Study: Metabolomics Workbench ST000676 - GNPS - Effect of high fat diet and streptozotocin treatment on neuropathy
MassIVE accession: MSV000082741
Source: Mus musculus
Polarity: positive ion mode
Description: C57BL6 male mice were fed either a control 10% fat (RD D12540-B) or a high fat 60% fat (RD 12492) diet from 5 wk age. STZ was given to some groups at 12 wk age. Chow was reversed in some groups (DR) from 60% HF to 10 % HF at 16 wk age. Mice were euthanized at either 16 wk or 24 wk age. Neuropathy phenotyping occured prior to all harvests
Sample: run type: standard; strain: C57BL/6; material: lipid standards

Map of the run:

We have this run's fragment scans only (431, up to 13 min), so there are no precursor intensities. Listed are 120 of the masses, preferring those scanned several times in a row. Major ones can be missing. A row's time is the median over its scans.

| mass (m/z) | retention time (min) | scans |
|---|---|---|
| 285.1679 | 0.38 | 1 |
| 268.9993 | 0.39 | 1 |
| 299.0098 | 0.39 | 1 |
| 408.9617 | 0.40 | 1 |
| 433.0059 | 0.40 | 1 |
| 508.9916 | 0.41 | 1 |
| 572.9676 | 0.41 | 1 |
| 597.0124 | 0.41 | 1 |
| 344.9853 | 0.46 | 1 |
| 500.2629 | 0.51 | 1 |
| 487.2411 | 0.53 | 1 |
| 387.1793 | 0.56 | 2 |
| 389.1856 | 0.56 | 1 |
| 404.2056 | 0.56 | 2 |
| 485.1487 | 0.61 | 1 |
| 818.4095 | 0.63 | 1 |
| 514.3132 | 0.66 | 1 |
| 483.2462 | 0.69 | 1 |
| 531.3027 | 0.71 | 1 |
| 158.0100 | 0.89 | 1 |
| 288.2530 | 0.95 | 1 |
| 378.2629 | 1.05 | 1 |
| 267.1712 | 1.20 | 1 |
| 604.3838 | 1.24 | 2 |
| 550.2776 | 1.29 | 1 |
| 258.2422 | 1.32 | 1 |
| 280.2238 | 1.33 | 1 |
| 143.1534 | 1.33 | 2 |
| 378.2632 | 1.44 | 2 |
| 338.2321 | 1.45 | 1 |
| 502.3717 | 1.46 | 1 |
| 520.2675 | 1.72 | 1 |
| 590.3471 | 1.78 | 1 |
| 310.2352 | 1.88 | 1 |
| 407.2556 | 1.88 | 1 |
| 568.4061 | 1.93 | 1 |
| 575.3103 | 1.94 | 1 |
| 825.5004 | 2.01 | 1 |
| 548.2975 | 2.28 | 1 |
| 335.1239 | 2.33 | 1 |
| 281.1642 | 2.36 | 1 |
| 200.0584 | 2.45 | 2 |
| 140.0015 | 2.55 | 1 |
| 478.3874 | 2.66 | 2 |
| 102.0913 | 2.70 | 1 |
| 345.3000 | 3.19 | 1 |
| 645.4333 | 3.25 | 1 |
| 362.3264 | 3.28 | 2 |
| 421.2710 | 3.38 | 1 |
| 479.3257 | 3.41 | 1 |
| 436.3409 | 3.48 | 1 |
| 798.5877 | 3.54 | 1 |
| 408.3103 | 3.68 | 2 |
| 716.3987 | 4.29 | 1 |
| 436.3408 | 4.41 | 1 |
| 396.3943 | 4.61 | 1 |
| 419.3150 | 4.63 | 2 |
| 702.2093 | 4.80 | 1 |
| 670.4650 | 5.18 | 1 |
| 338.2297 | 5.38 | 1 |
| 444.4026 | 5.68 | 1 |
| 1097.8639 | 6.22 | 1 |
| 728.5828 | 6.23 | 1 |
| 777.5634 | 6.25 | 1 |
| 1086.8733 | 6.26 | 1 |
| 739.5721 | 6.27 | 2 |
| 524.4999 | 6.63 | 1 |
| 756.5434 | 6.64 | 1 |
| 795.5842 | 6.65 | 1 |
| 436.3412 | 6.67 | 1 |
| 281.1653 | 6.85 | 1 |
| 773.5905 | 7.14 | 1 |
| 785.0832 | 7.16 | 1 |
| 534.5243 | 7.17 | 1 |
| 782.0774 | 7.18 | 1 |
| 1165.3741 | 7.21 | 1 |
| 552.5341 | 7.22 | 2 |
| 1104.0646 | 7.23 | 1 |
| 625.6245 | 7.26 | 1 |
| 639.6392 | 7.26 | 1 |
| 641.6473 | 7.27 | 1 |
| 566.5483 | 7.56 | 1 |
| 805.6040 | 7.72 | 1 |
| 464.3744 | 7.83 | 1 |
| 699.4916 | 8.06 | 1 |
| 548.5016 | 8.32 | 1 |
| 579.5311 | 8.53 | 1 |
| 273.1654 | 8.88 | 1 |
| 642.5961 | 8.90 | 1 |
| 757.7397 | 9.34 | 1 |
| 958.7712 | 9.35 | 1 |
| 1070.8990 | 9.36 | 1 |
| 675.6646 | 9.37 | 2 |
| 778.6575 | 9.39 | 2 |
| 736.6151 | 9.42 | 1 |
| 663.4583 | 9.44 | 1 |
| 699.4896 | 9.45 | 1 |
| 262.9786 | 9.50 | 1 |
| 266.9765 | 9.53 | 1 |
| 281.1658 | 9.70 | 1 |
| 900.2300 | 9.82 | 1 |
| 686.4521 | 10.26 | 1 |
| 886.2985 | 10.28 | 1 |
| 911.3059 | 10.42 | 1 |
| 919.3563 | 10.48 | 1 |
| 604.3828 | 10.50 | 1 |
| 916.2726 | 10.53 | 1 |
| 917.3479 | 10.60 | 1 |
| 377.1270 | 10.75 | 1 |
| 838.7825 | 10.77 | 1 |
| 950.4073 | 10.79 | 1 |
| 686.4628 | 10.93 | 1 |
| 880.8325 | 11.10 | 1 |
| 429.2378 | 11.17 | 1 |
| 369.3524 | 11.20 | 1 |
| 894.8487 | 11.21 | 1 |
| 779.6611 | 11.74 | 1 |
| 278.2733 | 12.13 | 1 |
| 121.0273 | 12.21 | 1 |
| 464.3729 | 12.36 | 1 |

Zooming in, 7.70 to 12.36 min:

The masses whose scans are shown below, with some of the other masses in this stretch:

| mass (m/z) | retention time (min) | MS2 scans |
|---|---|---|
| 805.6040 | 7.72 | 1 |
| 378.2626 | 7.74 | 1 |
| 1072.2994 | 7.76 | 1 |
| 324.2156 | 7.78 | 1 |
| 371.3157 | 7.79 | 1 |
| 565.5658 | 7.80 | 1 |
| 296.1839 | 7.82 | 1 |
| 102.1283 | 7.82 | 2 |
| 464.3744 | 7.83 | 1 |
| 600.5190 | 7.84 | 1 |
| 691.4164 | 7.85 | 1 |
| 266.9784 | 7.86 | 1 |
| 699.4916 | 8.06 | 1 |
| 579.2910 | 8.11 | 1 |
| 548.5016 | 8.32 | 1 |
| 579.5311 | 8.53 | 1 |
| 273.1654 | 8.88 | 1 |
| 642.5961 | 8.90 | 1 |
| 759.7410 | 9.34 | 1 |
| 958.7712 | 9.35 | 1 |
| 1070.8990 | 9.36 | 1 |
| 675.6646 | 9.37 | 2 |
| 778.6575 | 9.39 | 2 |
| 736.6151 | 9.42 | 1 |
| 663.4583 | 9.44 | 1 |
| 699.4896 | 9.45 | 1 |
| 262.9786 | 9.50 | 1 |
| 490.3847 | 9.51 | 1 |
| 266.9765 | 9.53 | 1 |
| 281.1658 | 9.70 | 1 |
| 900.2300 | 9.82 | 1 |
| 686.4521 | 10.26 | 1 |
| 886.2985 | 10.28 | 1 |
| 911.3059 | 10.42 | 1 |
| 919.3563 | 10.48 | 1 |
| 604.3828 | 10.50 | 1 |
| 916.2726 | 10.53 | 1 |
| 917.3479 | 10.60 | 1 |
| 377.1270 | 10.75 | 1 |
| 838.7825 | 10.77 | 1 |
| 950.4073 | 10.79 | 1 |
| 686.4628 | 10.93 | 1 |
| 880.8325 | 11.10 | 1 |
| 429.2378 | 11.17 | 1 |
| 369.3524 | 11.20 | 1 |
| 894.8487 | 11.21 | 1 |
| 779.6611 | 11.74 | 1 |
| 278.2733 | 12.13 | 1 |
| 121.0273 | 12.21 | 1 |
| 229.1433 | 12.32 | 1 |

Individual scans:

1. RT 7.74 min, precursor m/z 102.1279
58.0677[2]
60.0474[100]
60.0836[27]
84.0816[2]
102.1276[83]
Best ion formula, uncertain: C6H16N+. Some main peaks are unassigned, so the spectrum may be mixed.

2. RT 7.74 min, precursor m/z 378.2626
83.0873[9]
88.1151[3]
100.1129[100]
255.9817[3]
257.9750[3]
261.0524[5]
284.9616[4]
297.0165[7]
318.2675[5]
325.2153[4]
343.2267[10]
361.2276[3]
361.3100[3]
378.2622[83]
Ion C22H36NO4+, likely [M+H]+ of C22H35NO4; structure open. A better scan would help confirm this. (p = 0.90).
Ranked candidates for C22H35NO4 [M+H]+: CCCCCCCCOC(=O)c1ccccc1C(=O)OCCN(CC)CC: 11%; something else: 89%
Annotated peaks: m/z 100.1129 C6H14N+; m/z 343.2267 C22H31O3+; m/z 378.2622 C22H36NO4+ precursor

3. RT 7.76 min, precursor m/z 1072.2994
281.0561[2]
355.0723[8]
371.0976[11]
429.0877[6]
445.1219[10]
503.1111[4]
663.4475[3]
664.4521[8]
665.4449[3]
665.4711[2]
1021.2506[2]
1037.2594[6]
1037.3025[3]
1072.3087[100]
Likely siloxane background ion. A better scan would help confirm this. (p = 0.93)

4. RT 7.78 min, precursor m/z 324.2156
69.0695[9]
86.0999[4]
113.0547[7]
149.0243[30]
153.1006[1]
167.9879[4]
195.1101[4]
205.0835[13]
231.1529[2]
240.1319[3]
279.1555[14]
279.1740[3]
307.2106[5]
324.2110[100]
Best ion formula, uncertain: C18H30NO4+. A better scan would help confirm this.

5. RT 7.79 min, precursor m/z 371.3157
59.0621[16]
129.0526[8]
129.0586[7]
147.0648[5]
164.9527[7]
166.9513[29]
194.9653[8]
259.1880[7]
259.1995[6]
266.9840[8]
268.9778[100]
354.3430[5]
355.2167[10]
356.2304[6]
Best ion formula, uncertain: C22H43O4+. This spectrum alone may not be enough to confirm it. Some main peaks are unassigned, so the spectrum may be mixed.

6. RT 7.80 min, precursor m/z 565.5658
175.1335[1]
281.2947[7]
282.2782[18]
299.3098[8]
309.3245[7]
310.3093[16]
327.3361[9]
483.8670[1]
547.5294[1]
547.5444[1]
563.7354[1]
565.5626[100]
Likely N-[2-(hexadecanoylamino)ethyl]octadecanamide, CCCCCCCCCCCCCCCCCC(=O)NCCNC(=O)CCCCCCCCCCCCCCC or a close isomer (C36H72N2O2, [M+H]+). (p = 0.73). Class: Fatty Acyls.
Annotated peaks: m/z 281.2947 C18H37N2+; m/z 282.2782 C18H36NO+; m/z 309.3245 C20H41N2+; m/z 310.3093 C20H40NO+; m/z 327.3361 C20H43N2O+; m/z 565.5626 C36H73N2O2+ precursor

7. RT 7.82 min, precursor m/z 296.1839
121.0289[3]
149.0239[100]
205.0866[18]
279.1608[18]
Likely Dibutyl phthalate, CCCCOC(=O)c1ccccc1C(=O)OCCCC or a close isomer (C16H22O4, [M+NH4]+). (p = 0.90). Class: Benzene and substituted derivatives.
Ranked candidates for C16H22O4 [M+NH4]+: Dibutyl phthalate, CCCCOC(=O)c1ccccc1C(=O)OCCCC: 45%; Diisobutyl phthalate, CC(C)COC(=O)c1ccccc1C(=O)OCC(C)C: 3%; something else: 52%
Annotated peaks: m/z 149.0239 C8H5O3+

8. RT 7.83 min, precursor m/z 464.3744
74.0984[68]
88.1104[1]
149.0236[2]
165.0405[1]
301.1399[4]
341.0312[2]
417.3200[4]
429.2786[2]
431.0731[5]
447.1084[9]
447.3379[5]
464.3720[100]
Best ion formula, uncertain: C28H50NO4+. A better scan would help confirm this.

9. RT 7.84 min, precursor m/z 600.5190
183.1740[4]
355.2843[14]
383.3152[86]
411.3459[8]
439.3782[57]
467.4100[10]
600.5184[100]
[M+NH4]+ of TG 32:0, C35H66O6 (rule-based lipid annotation).
Annotated peaks: m/z 183.1740 C12H23O+; m/z 355.2843 C21H39O4+; m/z 383.3152 C23H43O4+; m/z 411.3459 C25H47O4+; m/z 439.3782 C27H51O4+; m/z 467.4100 C29H55O4+; m/z 600.5184 C35H70NO6+ precursor

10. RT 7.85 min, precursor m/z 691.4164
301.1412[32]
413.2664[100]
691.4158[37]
Best ion formula, uncertain: C40H60NaO8+. A better scan would help confirm this. (p = 0.88).
Annotated peaks: m/z 301.1412 C16H22NaO4+; m/z 691.4158 C40H60NaO8+ precursor

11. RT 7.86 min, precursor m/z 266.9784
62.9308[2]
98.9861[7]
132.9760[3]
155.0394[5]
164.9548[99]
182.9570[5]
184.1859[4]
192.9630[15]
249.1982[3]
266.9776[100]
Likely inorganic or metal-containing ion. (p = 0.80)

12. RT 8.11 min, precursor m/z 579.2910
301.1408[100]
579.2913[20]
Best ion formula, uncertain: C32H44NaO8+. A better scan would help confirm this. (p = 0.88).
Annotated peaks: m/z 301.1408 C16H22NaO4+; m/z 579.2913 C32H44NaO8+ precursor

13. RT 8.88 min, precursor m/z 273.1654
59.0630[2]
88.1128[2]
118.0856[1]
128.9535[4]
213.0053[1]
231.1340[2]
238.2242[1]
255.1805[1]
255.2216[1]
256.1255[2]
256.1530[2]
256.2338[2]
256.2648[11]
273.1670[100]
Small ions: 88.1128 C5H14N+. No formula scored well. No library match.

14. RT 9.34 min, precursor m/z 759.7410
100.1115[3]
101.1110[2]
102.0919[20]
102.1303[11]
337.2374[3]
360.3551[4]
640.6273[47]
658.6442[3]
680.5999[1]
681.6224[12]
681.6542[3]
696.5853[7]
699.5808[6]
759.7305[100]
Small ions: 102.0919 C5H12NO+, 100.1115 C6H14N+. No formula scored well. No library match.

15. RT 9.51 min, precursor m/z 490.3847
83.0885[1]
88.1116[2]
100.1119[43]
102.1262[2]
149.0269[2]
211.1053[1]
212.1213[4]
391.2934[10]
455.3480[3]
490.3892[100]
Small ions: 100.1119 C6H14N+, 88.1116 C5H14N+. No formula scored well. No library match.

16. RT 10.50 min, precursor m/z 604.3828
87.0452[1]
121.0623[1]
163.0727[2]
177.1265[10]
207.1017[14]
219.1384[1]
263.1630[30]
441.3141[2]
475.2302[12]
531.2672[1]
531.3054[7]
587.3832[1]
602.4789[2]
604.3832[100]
Likely Cc1cc(CCC(=O)OCCOCCOCCOC(=O)CCc2cc(C)c(O)c(C(C)(C)C)c2)cc(C(C)(C)C)c1O (C34H50O8, [M+NH4]+). (p = 0.79). Class: Benzene and substituted derivatives.
Ranked candidates for C34H50O8 [M+NH4]+: Cc1cc(CCC(=O)OCCOCCOCCOC(=O)CCc2cc(C)c(O)c(C(C)(C)C)c2)cc(C(C)(C)C)c1O: 79%; Cc1cc(O)c(C(C)(C)C)cc1CCC(=O)OCCOCCOCCOC(=O)CCc1cc(C(C)(C)C)c(O)cc1C: 5%; something else: 16%
Annotated peaks: m/z 177.1265 C12H17O+ from *Cc1cc(C)c(O)c(C(C)(C)C)c1; m/z 207.1017 C12H15O3+; m/z 263.1630 C16H23O3+ from *CCOC(=O)CCc1cc(C)c(O)c(C(C)(C)C)c1; m/z 441.3141 C32H41O+; m/z 475.2302 C26H35O8+; m/z 604.3832 C34H54NO8+ precursor

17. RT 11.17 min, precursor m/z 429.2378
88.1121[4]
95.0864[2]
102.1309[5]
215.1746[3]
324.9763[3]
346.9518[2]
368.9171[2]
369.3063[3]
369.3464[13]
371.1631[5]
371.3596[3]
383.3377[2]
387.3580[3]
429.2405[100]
Small ions: 95.0864 C7H11+, 88.1121 C5H14N+. No formula scored well. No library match.

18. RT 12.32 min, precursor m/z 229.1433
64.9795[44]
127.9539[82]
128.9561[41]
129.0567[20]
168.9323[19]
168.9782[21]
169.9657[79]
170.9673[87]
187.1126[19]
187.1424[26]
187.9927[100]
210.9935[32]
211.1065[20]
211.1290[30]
No formula scored well. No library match.

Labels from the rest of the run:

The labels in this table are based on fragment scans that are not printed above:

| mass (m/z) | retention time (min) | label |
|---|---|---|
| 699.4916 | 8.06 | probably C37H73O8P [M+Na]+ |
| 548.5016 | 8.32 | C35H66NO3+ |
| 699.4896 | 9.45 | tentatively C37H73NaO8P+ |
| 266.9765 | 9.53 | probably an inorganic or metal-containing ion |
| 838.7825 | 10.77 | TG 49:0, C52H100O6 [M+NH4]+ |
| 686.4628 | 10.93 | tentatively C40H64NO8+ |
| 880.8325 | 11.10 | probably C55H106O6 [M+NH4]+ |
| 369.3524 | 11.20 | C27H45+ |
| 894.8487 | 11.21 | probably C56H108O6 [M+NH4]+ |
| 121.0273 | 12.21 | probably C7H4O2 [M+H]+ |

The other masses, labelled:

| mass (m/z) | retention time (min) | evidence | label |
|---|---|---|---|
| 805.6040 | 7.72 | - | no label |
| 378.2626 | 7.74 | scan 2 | probably C22H35NO4 [M+H]+ |
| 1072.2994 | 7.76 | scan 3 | probably a siloxane background ion |
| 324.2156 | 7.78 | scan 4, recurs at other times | tentatively C18H30NO4+ (perhaps background, or a peak's tail) |
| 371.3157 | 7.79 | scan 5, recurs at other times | tentatively C22H43O4+ (the spectrum may be mixed) (perhaps background, or a peak's tail) |
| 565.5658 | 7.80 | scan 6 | likely N-[2-(hexadecanoylamino)ethyl]octadecanamide or an isomer, C36H72N2O2 [M+H]+, usually a lab contaminant |
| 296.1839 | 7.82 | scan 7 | likely Dibutyl phthalate or an isomer, C16H22O4 [M+NH4]+, usually a lab contaminant |
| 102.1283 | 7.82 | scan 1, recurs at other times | tentatively C6H16N+ (the spectrum may be mixed) (perhaps background, or a peak's tail) |
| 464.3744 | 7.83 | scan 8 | tentatively C28H50NO4+ |
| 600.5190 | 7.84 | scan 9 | TG 32:0, C35H66O6 [M+NH4]+ |
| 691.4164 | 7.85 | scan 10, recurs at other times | tentatively C40H60NaO8+ (perhaps background, or a peak's tail) |
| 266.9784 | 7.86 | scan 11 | probably an inorganic or metal-containing ion |
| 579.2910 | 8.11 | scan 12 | tentatively C32H44NaO8+ |
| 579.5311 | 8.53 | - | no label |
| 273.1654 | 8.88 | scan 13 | no label |
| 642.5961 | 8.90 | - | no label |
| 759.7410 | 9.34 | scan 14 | no label |
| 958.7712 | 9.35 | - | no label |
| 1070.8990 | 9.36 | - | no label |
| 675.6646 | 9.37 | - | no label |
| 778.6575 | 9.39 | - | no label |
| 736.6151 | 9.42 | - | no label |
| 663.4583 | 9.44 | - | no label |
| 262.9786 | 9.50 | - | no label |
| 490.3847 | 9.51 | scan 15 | no label |
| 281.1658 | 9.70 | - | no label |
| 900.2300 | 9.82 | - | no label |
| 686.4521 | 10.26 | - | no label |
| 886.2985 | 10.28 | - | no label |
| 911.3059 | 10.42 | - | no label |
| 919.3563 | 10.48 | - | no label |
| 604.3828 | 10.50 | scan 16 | likely Cc1cc(CCC(=O)OCCOCCOCCOC(=O)CCc2cc(C)c(O)c(C(C)(C)C)c2)cc(C(C)(C)C)c1O, C34H50O8 [M+NH4]+, usually a lab contaminant |
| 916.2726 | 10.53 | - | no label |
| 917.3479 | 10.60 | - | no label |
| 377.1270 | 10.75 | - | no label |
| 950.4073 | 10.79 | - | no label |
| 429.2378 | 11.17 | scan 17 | no label |
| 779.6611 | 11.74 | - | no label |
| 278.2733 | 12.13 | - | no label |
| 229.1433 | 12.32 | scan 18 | no label |